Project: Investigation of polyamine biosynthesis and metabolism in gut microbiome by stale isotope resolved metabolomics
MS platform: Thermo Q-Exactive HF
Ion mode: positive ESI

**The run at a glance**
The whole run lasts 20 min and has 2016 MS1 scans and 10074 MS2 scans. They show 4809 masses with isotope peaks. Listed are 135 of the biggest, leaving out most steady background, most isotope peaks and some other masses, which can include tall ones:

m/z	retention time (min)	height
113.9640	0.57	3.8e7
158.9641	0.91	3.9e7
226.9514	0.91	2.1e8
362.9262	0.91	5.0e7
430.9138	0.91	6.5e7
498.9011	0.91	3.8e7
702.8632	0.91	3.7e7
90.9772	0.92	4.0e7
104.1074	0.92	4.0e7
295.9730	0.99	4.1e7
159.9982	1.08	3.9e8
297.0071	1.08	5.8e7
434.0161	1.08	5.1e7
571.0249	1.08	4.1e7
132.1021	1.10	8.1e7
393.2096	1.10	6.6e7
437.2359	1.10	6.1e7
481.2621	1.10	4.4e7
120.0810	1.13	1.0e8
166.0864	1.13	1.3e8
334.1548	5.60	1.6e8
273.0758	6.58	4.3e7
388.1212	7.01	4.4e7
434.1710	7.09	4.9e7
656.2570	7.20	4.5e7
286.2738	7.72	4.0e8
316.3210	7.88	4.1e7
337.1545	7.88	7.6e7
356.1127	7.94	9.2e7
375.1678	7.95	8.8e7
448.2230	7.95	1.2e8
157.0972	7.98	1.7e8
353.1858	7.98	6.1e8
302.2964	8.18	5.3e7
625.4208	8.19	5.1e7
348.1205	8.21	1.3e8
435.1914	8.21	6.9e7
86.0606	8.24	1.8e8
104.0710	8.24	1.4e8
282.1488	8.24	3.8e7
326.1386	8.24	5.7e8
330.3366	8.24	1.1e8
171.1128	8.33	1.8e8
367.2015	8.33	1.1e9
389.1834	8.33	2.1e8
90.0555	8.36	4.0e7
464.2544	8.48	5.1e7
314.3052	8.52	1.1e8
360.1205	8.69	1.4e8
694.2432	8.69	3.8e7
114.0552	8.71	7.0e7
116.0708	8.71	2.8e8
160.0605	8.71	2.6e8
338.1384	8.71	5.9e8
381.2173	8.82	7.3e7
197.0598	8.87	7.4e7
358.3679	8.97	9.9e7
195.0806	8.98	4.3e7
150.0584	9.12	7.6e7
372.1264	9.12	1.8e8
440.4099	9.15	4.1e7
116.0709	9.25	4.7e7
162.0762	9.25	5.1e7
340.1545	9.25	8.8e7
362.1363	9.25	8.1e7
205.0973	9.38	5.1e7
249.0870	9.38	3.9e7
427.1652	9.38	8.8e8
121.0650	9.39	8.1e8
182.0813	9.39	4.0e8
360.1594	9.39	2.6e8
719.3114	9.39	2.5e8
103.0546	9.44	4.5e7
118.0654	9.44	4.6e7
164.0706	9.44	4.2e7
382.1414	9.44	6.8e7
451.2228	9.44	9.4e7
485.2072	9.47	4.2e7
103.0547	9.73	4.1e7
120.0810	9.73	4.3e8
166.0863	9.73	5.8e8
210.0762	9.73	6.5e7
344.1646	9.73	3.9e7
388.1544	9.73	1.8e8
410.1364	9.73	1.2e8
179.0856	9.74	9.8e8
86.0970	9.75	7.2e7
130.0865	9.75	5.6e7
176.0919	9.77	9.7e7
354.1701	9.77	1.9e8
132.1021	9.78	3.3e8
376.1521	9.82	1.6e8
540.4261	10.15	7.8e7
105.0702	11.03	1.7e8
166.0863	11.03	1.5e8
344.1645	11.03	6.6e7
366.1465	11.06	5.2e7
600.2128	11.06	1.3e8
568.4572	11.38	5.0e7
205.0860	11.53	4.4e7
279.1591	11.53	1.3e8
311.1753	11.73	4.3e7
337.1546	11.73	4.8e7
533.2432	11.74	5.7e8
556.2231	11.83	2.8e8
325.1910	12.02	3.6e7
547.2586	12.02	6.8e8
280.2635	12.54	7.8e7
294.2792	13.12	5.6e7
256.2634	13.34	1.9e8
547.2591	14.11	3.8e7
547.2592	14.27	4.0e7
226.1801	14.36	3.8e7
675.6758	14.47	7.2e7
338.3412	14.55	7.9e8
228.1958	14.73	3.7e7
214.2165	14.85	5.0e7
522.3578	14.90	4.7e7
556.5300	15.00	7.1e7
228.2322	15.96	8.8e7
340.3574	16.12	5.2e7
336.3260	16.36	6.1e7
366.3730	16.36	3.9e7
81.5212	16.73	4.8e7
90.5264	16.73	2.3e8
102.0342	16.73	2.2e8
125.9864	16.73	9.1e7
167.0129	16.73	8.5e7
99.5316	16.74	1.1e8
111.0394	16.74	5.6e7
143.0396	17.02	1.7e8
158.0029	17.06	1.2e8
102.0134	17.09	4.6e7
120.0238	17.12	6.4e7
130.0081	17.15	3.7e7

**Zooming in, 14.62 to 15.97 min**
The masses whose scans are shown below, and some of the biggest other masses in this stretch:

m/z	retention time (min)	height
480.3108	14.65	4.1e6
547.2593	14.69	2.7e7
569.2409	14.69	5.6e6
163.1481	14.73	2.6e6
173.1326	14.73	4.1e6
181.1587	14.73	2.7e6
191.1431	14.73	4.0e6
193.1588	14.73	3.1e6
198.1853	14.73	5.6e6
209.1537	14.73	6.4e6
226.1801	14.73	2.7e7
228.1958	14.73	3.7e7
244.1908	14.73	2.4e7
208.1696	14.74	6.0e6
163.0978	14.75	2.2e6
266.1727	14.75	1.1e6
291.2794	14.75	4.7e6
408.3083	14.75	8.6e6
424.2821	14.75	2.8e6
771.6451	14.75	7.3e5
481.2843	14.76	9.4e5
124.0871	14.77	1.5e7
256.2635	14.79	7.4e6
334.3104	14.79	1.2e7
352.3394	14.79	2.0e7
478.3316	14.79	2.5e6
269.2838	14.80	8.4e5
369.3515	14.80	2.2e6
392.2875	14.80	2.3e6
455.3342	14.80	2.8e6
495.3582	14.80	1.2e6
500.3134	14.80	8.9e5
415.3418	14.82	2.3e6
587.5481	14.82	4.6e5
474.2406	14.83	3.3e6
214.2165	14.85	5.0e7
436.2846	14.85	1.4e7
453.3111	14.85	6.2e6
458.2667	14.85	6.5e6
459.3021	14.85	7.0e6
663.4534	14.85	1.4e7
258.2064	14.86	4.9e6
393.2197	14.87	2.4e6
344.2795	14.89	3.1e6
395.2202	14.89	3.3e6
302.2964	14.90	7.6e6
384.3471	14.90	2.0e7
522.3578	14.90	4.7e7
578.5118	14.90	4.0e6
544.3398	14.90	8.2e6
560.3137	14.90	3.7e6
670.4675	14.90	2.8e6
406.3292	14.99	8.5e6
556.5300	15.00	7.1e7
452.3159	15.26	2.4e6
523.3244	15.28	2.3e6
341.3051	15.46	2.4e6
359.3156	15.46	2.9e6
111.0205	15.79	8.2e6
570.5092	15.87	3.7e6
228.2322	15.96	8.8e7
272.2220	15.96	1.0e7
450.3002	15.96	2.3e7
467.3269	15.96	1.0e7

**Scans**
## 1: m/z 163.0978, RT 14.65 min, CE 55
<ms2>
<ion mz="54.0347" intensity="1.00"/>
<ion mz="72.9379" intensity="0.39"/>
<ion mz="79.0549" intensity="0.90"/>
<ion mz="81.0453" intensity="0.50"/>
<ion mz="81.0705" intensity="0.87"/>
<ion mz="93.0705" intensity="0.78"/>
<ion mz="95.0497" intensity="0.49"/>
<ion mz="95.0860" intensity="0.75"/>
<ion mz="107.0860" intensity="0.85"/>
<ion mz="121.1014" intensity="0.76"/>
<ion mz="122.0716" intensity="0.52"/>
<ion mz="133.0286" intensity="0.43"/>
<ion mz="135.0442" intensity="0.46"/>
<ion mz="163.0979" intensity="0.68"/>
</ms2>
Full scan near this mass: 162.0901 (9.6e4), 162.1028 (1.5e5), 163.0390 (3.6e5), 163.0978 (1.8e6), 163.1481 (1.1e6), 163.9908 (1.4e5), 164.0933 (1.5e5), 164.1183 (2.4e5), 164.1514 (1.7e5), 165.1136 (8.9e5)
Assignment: Ion formula C8H11N4+; adduct and structure open. Confidence 0.98.
Peak assignments:
  54.0347: C3H4N+ (loss of C5H7N3)
  79.0549: C6H7+ (loss of C2H4N4)
  81.0453: C4H5N2+ (loss of C4H6N2)
  81.0705: C6H9+ (loss of C2H2N4)
  122.0716: C6H8N3+ (loss of C2H3N)
  163.0979: precursor

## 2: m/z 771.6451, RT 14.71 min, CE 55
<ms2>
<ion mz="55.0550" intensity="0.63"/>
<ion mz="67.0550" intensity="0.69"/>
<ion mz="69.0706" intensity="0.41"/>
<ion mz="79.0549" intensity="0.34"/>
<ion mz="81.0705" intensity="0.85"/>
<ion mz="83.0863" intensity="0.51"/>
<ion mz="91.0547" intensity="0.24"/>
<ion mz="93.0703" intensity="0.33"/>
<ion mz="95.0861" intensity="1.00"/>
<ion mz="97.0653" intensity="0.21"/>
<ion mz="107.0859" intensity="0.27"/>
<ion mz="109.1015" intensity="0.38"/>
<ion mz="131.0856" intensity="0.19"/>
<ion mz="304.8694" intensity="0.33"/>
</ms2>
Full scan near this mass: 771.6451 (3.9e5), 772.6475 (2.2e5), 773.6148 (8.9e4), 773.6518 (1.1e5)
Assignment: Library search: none. No confident formula. Low-mass fragments fit 131.0856 C10H11+, 109.1015 C8H13+, 107.0859 C8H11+, 97.0653 C6H9O+, 95.0861 C7H11+, 93.0703 C7H9+, 91.0547 C7H7+, 83.0863 C6H11+, 81.0705 C6H9+, 79.0549 C6H7+, 69.0706 C5H9+, 67.0550 C5H7+. Commonly read as 91.0547 (benzyl or tropylium), though other structures fit.

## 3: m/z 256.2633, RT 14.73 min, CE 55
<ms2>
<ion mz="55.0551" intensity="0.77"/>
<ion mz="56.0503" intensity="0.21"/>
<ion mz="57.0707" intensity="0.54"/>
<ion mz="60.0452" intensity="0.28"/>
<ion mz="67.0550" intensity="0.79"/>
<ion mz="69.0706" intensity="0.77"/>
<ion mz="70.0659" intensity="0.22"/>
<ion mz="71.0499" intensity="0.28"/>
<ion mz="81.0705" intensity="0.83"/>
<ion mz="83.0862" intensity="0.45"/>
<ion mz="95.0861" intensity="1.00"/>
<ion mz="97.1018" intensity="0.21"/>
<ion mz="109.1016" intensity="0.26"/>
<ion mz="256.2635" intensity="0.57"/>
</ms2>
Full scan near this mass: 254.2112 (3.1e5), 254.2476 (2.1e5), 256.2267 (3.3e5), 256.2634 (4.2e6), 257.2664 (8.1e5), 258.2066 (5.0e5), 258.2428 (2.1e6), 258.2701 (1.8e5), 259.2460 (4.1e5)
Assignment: Ion formula C16H34NO+; adduct and structure open. Confidence 1.00.
Peak assignments:
  55.0551: C4H7+
  56.0503: C3H6N+
  57.0707: C4H9+ (loss of C12H25NO)
  60.0452: C2H6NO+ (loss of C14H28)
  67.0550: C5H7+
  69.0706: C5H9+ (loss of C11H25NO)
  70.0659: C4H8N+ (loss of C12H26O)
  71.0499: C4H7O+ (loss of C12H27N)
  81.0705: C6H9+
  83.0862: C6H11+ (loss of C10H23NO)
  95.0861: C7H11+
  97.1018: C7H13+ (loss of C9H21NO)
  109.1016: C8H13+
  256.2635: precursor

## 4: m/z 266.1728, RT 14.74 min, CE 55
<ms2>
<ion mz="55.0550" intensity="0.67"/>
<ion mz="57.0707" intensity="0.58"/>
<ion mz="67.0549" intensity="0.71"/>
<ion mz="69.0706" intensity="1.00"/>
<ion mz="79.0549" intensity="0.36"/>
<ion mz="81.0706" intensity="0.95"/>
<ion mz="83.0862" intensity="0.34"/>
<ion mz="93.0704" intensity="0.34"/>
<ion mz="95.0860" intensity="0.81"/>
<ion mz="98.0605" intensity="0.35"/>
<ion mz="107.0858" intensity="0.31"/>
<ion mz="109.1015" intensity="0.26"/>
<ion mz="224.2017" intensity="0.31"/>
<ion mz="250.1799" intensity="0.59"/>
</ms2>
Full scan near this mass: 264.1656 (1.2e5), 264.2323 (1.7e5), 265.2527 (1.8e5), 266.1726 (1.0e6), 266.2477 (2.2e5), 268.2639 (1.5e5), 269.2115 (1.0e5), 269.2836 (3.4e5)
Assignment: Ion formula C13H25NNaO3+; adduct and structure open. Another ion of the same compound would help confirm this. Confidence 0.98.
Peak assignments:
  55.0550: C4H7+
  57.0707: C4H9+
  67.0549: C5H7+ (loss of C8H18NNaO3)
  69.0706: C5H9+ (loss of C8H16NNaO3)
  79.0549: C6H7+
  81.0706: C6H9+ (loss of C7H16NNaO3)
  83.0862: C6H11+ (loss of C7H14NNaO3)
  93.0704: C7H9+
  95.0860: C7H11+ (loss of C6H14NNaO3)
  98.0605: C5H8NO+ (loss of C8H17NaO2)
  107.0858: C8H11+
  109.1015: C8H13+ (loss of C5H12NNaO3)

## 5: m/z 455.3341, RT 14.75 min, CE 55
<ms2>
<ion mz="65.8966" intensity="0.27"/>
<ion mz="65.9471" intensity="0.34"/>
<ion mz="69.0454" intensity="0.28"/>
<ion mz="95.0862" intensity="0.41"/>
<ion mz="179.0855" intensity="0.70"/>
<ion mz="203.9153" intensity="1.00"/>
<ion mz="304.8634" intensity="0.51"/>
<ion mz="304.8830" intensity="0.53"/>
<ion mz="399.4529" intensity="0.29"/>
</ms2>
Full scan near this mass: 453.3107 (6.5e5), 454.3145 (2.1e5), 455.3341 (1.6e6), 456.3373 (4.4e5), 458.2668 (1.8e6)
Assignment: Tentative composition C24H48NaO6+. Another ion of the same compound would help confirm this. Much of the strong signal is not assigned to this ion.

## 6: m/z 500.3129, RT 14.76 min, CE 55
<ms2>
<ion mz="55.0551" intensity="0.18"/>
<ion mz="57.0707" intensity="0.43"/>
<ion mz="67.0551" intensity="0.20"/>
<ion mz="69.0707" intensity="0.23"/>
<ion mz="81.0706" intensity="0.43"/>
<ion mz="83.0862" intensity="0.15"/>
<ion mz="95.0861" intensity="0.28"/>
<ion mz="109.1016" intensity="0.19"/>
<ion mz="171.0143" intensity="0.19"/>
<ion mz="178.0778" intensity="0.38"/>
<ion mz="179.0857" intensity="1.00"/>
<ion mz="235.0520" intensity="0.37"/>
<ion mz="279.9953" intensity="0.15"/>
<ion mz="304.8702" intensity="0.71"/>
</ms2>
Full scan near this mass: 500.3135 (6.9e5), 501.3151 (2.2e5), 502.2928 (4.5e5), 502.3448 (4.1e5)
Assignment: Tentative composition C31H43NNaO3+. Another ion of the same compound would help confirm this. Confidence 0.67.
Peak assignments:
  55.0551: C4H7+
  57.0707: C4H9+
  67.0551: C5H7+
  69.0707: C5H9+
  81.0706: C6H9+
  83.0862: C6H11+
  95.0861: C7H11+
  109.1016: C8H13+
  178.0778: C14H10+•
  179.0857: C14H11+

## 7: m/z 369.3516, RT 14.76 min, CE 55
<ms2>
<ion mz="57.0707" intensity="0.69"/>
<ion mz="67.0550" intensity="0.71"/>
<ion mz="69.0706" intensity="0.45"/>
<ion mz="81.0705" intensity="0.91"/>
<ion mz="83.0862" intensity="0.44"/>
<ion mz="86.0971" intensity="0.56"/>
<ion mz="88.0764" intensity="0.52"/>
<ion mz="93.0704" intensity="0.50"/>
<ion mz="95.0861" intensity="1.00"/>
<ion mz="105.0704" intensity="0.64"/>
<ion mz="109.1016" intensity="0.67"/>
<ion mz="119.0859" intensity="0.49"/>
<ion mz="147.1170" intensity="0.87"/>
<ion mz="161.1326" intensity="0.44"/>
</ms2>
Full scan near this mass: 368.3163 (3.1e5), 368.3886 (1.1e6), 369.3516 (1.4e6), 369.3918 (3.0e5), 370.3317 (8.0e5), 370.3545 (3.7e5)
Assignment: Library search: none. No confident formula. Low-mass fragments fit 119.0859 C9H11+, 109.1016 C8H13+, 105.0704 C8H9+, 95.0861 C7H11+, 93.0704 C7H9+, 88.0764 C4H10NO+, 86.0971 C5H12N+, 83.0862 C6H11+, 81.0705 C6H9+, 69.0706 C5H9+, 67.0550 C5H7+. Commonly read as 86.0971 (leucine or isoleucine immonium), though other structures fit.

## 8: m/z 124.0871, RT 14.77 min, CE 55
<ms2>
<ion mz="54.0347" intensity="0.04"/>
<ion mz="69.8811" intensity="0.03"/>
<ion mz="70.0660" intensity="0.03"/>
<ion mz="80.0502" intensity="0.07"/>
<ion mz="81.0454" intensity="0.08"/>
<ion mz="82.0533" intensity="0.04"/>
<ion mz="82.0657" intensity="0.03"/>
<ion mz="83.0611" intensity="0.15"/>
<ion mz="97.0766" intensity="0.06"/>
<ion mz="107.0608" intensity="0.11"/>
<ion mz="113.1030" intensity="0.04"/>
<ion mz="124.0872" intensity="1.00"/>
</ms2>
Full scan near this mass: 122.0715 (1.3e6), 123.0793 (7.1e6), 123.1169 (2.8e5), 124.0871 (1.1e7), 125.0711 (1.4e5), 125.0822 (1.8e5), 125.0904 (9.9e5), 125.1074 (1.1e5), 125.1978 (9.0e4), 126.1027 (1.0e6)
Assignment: Ion formula C6H10N3+; adduct and structure open. Confidence 1.00.
Peak assignments:
  54.0347: C3H4N+ (loss of C3H6N2)
  70.0660: C4H8N+ (loss of C2H2N2)
  80.0502: C5H6N+ (loss of CH4N2)
  81.0454: C4H5N2+ (loss of C2H5N)
  82.0657: C5H8N+ (loss of CH2N2)
  83.0611: C4H7N2+ (loss of C2H3N)
  97.0766: C5H9N2+ (loss of HCN)
  107.0608: C6H7N2+ (loss of NH3)
  124.0872: precursor

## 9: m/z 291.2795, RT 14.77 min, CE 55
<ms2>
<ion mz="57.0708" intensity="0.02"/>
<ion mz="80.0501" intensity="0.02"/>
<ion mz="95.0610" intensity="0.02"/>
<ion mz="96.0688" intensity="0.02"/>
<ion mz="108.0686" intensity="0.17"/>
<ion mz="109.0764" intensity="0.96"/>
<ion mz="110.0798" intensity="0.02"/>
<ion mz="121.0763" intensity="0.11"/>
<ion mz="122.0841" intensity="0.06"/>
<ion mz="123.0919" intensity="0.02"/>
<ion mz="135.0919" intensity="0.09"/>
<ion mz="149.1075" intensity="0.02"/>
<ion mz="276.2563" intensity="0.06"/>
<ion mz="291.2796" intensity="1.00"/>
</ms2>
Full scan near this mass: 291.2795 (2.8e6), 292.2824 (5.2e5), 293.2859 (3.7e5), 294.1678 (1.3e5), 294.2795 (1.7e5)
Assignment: Ion formula C19H35N2+; adduct and structure open. Confidence 0.99.
Peak assignments:
  108.0686: C6H8N2+•
  109.0764: C6H9N2+ (loss of C13H26)
  121.0763: C7H9N2+ (loss of C12H26)
  135.0919: C8H11N2+ (loss of C11H24)
  291.2796: precursor

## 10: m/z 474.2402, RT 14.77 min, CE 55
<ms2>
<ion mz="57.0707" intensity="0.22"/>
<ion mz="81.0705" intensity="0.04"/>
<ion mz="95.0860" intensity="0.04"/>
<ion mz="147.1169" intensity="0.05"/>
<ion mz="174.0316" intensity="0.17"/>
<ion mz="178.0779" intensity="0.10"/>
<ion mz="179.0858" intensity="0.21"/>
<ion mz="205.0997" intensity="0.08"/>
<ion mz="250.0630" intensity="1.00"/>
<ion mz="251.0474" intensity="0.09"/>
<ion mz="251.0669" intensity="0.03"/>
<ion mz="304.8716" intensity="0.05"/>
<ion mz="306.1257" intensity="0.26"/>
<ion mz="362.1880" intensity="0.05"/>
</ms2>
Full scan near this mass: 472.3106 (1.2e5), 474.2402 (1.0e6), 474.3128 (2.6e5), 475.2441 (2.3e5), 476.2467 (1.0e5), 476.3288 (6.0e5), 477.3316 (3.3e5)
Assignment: Tentative composition C28H37KNO3+. Another ion of the same compound would help confirm this. Confidence 0.77.
Peak assignments:
  57.0707: C4H9+
  147.1169: C11H15+
  174.0316: C8H9KNO+
  179.0858: C14H11+
  205.0997: C11H18KO+
  250.0630: C16H10O3+•
  251.0474: C14H12KO2+
  306.1257: C20H18O3+•

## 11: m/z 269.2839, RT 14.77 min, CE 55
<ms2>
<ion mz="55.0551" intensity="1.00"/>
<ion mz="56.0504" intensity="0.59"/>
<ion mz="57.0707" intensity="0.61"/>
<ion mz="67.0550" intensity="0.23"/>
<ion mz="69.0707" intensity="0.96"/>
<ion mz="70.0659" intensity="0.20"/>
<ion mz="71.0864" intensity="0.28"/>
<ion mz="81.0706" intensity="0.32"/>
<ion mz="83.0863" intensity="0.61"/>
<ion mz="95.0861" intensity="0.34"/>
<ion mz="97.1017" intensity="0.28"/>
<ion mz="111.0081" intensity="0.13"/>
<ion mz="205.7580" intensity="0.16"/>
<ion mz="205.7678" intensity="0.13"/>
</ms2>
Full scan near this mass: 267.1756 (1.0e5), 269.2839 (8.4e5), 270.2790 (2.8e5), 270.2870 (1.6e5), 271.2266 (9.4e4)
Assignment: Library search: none. No confident formula. Low-mass fragments fit 97.1017 C7H13+, 83.0863 C6H11+, 71.0864 C5H11+, 69.0707 C5H9+, 67.0550 C5H7+.

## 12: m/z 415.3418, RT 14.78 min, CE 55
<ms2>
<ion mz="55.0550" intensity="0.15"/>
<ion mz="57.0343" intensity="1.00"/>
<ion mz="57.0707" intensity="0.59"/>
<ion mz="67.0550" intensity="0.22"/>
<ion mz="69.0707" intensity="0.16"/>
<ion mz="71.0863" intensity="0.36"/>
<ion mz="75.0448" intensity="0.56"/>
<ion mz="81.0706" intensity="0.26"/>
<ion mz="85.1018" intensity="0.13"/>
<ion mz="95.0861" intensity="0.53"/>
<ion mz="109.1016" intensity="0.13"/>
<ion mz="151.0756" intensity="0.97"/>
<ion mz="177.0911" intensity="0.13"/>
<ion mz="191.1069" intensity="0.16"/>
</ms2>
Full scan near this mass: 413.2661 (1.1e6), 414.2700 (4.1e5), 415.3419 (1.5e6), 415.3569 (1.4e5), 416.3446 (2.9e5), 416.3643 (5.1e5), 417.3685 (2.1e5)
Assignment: Likely formula C24H46O5 ([M+H]+, ion C24H47O5+). Confidence 0.75. Class: Glycerolipids.
Peak assignments:
  55.0550: C4H7+
  57.0343: C3H5O+
  57.0707: C4H9+
  67.0550: C5H7+
  69.0707: C5H9+
  71.0863: C5H11+
  75.0448: C3H7O2+
  81.0706: C6H9+
  85.1018: C6H13+
  95.0861: C7H11+
  109.1016: C8H13+
  151.0756: C9H11O2+
  177.0911: C11H13O2+
  191.1069: C12H15O2+
Chance of each structure for C24H48O6 [M+H-H2O]+:
  11% 3-(2,3-Dihydroxypropoxy)-2-hydroxypropyl stearate, CCCCCCCCCCCCCCCCCC(=O)OCC(O)COCC(O)CO
  3% [2-(2,3-dihydroxypropoxy)-3-hydroxypropyl] octadecanoate, CCCCCCCCCCCCCCCCCC(=O)OCC(CO)OCC(O)CO
  86% none of these

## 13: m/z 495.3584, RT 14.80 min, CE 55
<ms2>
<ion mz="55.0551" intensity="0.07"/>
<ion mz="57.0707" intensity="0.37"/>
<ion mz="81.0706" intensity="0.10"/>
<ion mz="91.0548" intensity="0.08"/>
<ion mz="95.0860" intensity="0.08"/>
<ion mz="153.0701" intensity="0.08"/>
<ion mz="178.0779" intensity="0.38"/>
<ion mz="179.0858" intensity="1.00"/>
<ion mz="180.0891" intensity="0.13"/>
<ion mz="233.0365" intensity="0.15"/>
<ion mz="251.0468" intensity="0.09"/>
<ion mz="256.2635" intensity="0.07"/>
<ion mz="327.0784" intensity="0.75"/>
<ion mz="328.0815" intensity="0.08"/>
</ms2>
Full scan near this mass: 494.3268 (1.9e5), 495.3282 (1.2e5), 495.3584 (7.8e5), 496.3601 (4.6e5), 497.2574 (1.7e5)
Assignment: Appears at about the same time as scan 6, and together they fit one molecule, C31H43NO3, as [M+Na]+ there and [M+NH4]+ here. That would make the ion C31H47N2O3+.
Peak assignments:
  55.0551: C4H7+
  57.0707: C4H9+
  81.0706: C6H9+
  91.0548: C7H7+
  95.0860: C7H11+
  153.0701: C12H9+
  178.0779: C14H10+•
  179.0858: C14H11+

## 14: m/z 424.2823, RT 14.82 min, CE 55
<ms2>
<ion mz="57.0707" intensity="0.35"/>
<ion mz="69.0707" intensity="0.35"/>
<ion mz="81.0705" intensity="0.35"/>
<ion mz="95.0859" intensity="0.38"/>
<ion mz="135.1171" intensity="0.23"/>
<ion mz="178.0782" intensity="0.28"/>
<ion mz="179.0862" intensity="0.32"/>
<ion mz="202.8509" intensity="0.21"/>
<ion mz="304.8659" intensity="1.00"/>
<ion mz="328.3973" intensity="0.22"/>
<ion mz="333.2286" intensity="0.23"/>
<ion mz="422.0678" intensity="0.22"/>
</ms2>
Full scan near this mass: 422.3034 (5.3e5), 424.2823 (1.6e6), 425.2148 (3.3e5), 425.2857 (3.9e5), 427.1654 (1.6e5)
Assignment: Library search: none. No confident formula. Low-mass fragments fit 135.1171 C10H15+, 95.0859 C7H11+, 81.0705 C6H9+, 69.0707 C5H9+.

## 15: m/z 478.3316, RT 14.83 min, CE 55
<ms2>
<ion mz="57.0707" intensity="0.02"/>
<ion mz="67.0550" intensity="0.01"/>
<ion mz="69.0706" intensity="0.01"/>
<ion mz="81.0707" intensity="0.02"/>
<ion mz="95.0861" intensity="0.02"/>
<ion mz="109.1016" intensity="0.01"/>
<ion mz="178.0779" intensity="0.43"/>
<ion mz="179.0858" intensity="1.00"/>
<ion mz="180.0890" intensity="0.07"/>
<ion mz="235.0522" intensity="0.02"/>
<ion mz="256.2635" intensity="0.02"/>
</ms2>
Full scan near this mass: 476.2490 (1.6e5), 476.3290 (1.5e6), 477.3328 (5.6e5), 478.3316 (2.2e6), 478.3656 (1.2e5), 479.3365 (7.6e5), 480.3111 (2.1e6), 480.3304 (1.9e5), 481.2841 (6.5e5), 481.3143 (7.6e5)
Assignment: Appears at about the same time as scan 6, and together they fit one molecule, C31H43NO3, as [M+Na]+ there and [M+H]+ here. That would make the ion C31H44NO3+.
Peak assignments:
  178.0779: C14H10+•
  179.0858: C14H11+

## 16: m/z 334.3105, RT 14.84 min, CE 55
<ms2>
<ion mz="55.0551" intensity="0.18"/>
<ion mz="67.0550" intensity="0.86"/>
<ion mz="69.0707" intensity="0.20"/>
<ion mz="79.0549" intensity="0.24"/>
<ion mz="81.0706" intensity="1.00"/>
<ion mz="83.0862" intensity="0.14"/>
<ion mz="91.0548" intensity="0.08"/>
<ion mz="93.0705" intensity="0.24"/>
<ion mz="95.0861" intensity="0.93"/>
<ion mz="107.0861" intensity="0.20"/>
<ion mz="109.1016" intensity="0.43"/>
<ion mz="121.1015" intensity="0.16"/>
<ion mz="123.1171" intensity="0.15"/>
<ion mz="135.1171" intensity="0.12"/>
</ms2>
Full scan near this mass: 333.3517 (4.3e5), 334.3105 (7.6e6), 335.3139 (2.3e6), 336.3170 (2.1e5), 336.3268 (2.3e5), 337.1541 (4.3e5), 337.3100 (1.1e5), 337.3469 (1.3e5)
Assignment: Ion formula C22H40NO+; adduct and structure open. Confidence 1.00.
Peak assignments:
  55.0551: C4H7+
  67.0550: C5H7+
  69.0707: C5H9+
  79.0549: C6H7+
  81.0706: C6H9+
  83.0862: C6H11+
  91.0548: C7H7+
  93.0705: C7H9+
  95.0861: C7H11+
  107.0861: C8H11+
  109.1016: C8H13+
  121.1015: C9H13+
  123.1171: C9H15+
  135.1171: C10H15+ (loss of C12H25NO)

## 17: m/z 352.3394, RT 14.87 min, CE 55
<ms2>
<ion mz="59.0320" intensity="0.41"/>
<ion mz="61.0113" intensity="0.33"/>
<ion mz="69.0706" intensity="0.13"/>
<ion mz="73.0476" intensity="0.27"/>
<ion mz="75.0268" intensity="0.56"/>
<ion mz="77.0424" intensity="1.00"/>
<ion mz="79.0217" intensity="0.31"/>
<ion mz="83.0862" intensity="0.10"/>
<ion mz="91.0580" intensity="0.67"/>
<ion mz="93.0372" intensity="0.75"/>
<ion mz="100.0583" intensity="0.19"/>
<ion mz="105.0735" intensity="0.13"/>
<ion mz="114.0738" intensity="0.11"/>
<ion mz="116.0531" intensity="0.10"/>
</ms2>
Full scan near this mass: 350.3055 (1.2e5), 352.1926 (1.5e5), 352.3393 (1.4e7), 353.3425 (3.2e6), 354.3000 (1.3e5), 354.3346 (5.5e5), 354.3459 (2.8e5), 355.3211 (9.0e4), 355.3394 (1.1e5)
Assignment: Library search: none. No confident formula. Low-mass fragments fit 83.0862 C6H11+, 69.0706 C5H9+.

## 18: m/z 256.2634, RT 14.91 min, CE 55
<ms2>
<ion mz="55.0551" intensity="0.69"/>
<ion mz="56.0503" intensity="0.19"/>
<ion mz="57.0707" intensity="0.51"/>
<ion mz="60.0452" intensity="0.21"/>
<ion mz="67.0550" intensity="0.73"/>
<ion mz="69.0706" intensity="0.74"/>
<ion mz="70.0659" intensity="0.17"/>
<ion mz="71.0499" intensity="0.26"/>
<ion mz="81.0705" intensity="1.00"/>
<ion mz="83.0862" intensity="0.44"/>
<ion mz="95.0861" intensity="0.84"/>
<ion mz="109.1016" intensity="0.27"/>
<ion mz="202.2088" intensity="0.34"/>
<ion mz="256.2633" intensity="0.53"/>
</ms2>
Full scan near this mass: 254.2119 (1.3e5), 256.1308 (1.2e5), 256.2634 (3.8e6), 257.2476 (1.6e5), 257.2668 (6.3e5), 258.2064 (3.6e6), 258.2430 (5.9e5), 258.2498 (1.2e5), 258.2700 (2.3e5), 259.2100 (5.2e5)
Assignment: Ion formula C16H34NO+; adduct and structure open. Confidence 1.00.
Peak assignments:
  55.0551: C4H7+
  56.0503: C3H6N+
  57.0707: C4H9+ (loss of C12H25NO)
  60.0452: C2H6NO+ (loss of C14H28)
  67.0550: C5H7+
  69.0706: C5H9+ (loss of C11H25NO)
  70.0659: C4H8N+ (loss of C12H26O)
  71.0499: C4H7O+ (loss of C12H27N)
  81.0705: C6H9+
  83.0862: C6H11+ (loss of C10H23NO)
  95.0861: C7H11+
  109.1016: C8H13+
  256.2633: precursor

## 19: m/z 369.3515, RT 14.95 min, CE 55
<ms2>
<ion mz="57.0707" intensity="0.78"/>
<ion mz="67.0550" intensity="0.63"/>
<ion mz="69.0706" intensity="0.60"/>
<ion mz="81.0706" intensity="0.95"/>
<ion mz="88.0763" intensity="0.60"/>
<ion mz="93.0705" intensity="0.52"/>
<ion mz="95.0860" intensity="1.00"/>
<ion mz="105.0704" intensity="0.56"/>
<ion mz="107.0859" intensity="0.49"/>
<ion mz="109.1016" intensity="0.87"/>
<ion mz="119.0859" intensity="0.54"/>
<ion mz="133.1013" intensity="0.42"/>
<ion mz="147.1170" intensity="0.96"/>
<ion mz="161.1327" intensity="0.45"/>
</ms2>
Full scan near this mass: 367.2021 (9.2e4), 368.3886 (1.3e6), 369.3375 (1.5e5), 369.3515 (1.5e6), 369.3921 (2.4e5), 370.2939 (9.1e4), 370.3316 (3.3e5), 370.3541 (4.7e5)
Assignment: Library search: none. No confident formula. Low-mass fragments fit 133.1013 C10H13+, 119.0859 C9H11+, 109.1016 C8H13+, 107.0859 C8H11+, 105.0704 C8H9+, 95.0860 C7H11+, 93.0705 C7H9+, 88.0763 C4H10NO+, 81.0706 C6H9+, 69.0706 C5H9+, 67.0550 C5H7+.

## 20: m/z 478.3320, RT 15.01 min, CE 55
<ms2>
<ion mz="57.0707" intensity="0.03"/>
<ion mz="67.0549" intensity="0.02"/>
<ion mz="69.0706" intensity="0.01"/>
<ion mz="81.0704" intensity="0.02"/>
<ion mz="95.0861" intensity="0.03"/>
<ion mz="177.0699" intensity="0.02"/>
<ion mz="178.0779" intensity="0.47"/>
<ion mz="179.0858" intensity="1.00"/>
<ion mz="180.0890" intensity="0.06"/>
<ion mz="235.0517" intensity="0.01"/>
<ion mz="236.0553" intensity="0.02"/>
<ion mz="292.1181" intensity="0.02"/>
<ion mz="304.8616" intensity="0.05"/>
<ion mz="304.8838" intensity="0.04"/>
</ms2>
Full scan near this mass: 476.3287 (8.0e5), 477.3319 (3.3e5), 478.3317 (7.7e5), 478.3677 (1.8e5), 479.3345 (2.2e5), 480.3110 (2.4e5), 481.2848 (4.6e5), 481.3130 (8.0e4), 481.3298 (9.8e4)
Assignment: This mass peaks at the same time as that of scan 6, and together they fit one molecule, C31H43NO3, as [M+Na]+ there and [M+H]+ here. That would make the ion C31H44NO3+.
Peak assignments:
  178.0779: C14H10+•
  179.0858: C14H11+

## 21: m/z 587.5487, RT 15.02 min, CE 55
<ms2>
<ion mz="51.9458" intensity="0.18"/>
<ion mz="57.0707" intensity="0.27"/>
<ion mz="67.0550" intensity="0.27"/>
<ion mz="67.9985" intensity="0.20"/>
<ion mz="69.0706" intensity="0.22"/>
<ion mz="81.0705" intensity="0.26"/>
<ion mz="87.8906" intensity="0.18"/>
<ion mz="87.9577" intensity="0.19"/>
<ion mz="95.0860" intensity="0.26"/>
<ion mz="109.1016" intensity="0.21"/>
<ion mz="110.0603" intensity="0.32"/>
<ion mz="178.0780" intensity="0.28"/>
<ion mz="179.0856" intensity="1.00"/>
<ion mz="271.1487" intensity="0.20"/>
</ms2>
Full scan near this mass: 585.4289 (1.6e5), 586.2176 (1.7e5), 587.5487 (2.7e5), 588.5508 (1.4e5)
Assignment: Ion formula C36H72N2NaO2+; adduct and structure open. Another ion of the same compound would help confirm this.

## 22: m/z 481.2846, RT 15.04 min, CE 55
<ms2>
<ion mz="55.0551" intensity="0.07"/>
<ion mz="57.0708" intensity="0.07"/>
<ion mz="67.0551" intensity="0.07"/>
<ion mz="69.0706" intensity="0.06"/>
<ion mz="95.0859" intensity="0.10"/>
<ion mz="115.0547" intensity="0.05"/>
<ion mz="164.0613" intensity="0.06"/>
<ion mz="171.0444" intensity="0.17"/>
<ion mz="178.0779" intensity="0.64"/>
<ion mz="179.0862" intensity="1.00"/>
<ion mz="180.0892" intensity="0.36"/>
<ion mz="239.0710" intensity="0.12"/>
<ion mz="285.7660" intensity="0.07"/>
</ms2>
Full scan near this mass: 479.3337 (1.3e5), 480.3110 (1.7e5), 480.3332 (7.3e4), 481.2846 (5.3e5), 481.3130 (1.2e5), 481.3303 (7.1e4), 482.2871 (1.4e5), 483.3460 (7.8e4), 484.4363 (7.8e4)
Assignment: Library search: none. No confident formula. Low-mass fragments fit 115.0547 C9H7+, 95.0859 C7H11+, 69.0706 C5H9+, 67.0551 C5H7+.

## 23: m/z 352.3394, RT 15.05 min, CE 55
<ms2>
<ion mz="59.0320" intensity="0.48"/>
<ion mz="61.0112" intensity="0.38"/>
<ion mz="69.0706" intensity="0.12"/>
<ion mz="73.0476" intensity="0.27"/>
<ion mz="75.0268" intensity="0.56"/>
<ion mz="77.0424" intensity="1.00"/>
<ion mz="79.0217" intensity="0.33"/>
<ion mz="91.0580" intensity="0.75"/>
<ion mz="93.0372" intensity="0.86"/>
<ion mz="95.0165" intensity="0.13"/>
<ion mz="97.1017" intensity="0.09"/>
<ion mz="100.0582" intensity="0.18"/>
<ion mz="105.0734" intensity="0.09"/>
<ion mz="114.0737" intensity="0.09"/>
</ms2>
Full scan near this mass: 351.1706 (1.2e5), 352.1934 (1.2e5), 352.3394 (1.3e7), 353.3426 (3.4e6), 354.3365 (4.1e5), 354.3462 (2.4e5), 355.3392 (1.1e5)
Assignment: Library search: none. No confident formula. Low-mass fragments fit 97.1017 C7H13+, 69.0706 C5H9+.

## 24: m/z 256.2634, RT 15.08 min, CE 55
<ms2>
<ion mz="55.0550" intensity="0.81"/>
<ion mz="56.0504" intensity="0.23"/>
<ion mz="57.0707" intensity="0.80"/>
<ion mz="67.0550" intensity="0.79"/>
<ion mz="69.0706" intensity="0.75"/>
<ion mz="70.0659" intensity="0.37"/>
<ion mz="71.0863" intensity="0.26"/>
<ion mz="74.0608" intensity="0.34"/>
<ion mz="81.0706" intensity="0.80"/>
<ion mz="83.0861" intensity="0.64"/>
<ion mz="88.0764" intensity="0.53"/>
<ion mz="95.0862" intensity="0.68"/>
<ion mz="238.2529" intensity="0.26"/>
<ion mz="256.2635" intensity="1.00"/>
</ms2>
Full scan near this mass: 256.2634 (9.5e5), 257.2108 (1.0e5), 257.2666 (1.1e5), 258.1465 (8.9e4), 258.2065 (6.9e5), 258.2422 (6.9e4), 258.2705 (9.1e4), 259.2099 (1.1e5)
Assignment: Likely formula C16H33NO ([M+H]+, ion C16H34NO+). Confidence 0.72.
Peak assignments:
  55.0550: C4H7+
  56.0504: C3H6N+
  57.0707: C4H9+ (loss of C12H25NO)
  67.0550: C5H7+
  69.0706: C5H9+ (loss of C11H25NO)
  70.0659: C4H8N+ (loss of C12H26O)
  71.0863: C5H11+ (loss of C11H23NO)
  74.0608: C3H8NO+ (loss of C13H26)
  81.0706: C6H9+
  83.0861: C6H11+ (loss of C10H23NO)
  88.0764: C4H10NO+ (loss of C12H24)
  95.0862: C7H11+
  256.2635: precursor
Chance of each structure for C16H33NO [M+H]+:
  16% 1-aminohexadecan-2-one, CCCCCCCCCCCCCCC(=O)CN
  84% none of these

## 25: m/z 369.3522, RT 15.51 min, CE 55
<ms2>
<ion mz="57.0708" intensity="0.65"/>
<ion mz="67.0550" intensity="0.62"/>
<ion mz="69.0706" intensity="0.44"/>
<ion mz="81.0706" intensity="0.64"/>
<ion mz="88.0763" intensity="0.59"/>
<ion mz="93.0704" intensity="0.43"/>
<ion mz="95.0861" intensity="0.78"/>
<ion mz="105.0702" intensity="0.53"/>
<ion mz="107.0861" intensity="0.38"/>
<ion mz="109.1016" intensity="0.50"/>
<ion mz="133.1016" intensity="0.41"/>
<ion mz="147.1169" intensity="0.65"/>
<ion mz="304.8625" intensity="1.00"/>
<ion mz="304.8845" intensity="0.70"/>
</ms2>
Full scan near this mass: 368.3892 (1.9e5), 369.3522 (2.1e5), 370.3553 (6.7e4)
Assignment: Tentative composition C27H45+. Confidence 0.86.
Peak assignments:
  57.0708: C4H9+
  67.0550: C5H7+
  69.0706: C5H9+
  81.0706: C6H9+
  93.0704: C7H9+
  95.0861: C7H11+
  105.0702: C8H9+
  107.0861: C8H11+
  109.1016: C8H13+
  133.1016: C10H13+
  147.1169: C11H15+
Chance of each structure:
  8% Cholestan-3-One, CC(C)CCCC(C)C1CCC2C3CCC4CC(=O)CCC4(C)C3CCC12C as [M+H-H2O]+
  4% 9,10-seco-5,7,10(19)-cholestatriene, C=C1CCCCC1=CC=C1CCCC2(C)C1CCC2C(C)CCCC(C)C as [M+H]+
  88% none of these

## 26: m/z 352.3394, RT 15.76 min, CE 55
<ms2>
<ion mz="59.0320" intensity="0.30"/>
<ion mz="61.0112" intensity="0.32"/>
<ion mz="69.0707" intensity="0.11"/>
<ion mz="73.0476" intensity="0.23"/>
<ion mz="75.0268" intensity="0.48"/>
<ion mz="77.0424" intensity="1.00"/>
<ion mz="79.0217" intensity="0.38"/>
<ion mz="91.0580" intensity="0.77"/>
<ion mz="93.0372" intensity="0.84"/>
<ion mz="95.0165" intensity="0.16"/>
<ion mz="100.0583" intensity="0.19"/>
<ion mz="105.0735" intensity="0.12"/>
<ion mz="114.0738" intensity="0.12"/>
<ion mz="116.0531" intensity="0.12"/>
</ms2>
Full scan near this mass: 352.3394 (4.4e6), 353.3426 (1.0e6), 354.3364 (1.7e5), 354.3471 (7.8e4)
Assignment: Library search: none. No confident formula. Low-mass fragments fit 69.0707 C5H9+.

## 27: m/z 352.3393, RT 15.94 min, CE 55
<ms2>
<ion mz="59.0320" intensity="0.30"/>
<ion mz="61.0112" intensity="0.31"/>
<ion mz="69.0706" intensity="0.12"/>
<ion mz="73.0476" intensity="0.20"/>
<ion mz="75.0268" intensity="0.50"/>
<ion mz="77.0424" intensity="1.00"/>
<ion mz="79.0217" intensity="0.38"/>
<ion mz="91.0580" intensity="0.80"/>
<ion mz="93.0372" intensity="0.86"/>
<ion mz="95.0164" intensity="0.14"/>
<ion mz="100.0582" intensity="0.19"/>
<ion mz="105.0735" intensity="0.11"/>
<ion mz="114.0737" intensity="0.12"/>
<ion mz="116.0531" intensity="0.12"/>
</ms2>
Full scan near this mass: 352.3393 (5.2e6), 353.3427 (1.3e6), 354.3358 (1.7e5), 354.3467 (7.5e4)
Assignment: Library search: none. No confident formula. Low-mass fragments fit 69.0706 C5H9+.

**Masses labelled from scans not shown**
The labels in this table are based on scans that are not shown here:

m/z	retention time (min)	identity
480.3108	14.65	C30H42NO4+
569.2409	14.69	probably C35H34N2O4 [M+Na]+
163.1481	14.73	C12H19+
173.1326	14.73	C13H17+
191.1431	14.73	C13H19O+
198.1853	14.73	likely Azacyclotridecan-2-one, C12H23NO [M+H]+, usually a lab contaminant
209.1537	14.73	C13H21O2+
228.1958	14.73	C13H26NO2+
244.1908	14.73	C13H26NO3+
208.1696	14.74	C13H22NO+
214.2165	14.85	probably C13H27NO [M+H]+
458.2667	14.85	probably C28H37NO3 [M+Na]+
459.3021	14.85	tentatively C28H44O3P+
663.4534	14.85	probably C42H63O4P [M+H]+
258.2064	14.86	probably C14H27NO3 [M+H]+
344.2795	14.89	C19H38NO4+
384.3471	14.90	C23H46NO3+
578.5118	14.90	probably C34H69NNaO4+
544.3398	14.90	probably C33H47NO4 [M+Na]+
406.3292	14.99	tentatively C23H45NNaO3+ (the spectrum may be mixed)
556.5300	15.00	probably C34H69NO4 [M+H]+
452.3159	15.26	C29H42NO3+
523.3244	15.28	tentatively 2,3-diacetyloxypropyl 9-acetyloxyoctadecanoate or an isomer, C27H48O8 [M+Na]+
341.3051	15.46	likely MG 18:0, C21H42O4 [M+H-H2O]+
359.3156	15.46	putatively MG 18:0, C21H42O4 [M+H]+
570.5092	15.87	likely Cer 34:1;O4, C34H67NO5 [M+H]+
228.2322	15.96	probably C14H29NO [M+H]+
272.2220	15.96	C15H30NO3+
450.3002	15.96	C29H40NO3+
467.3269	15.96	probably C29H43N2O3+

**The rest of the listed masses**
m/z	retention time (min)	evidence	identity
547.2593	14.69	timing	probably [M+H]+ of the molecule that gives 569.2409 (C35H34N2O4)
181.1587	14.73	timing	probably [M+H-NH3]+ of the molecule that gives 198.1853 (likely Azacyclotridecan-2-one), usually a lab contaminant
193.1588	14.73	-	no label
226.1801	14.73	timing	probably [M+H-H2O]+ of the molecule that gives 244.1908 (C13H25NO3)
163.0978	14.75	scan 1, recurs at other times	C8H11N4+ (perhaps background, or a peak's tail)
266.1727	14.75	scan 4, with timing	probably [M+Na]+ of the molecule that gives 244.1908 (C13H25NO3)
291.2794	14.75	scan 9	C19H35N2+
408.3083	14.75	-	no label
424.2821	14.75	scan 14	no label
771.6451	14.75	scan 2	no label
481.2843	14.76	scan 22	no label
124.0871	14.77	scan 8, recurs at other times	C6H10N3+ (perhaps background, or a peak's tail)
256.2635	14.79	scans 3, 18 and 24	probably C16H33NO [M+H]+
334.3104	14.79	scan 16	C22H40NO+
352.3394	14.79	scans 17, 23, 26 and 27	no label
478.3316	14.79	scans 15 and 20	tentatively C31H44NO3+, which with 500.3134 and 495.3582 fits [M+H]+ of C31H43NO3
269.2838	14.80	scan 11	no label
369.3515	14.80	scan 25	tentatively C27H45+
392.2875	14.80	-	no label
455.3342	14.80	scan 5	tentatively C24H48NaO6+ (the spectrum may be mixed)
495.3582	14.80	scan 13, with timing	probably [M+NH4]+ of the molecule that gives 478.3316 (tentatively C31H43NO3)
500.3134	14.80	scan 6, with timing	probably [M+Na]+ of the molecule that gives 478.3316 (tentatively C31H43NO3)
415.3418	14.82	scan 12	probably C24H46O5 [M+H]+
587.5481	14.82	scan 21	probably C36H72N2NaO2+
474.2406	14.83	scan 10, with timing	probably [M+K]+ of the molecule that gives 458.2667 (C28H37NO3)
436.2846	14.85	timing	probably [M+H]+ of the molecule that gives 458.2667 (C28H37NO3)
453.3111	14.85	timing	probably [M+NH4]+ of the molecule that gives 458.2667 (C28H37NO3)
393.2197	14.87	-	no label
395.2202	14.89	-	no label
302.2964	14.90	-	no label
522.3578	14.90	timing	probably [M+H]+ of the molecule that gives 544.3398 (C33H47NO4)
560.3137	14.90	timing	probably [M+K]+ of the molecule that gives 544.3398 (C33H47NO4)
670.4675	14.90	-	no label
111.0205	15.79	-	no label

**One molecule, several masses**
- At 14.69 min, 2 masses probably come from one molecule, C35H34N2O4: 569.2409 [M+Na]+ and 547.2593 [M+H]+.
- At 14.73 min, 2 masses probably come from one molecule, likely Azacyclotridecan-2-one (C12H23NO), usually a lab contaminant: 198.1853 [M+H]+ and 181.1587 [M+H-NH3]+.
- At 14.73 min, 3 masses probably come from one molecule, C13H25NO3: 244.1908 [M+H]+, 266.1727 [M+Na]+ and 226.1801 [M+H-H2O]+.
- At 14.79 min, 3 masses probably come from one molecule, C31H43NO3: 478.3316 [M+H]+, 500.3134 [M+Na]+ and 495.3582 [M+NH4]+.
- At 14.85 min, 4 masses probably come from one molecule, C28H37NO3: 458.2667 [M+Na]+, 436.2846 [M+H]+, 453.3111 [M+NH4]+ and 474.2406 [M+K]+.
- At 14.90 min, 3 masses probably come from one molecule, C33H47NO4: 544.3398 [M+Na]+, 522.3578 [M+H]+ and 560.3137 [M+K]+.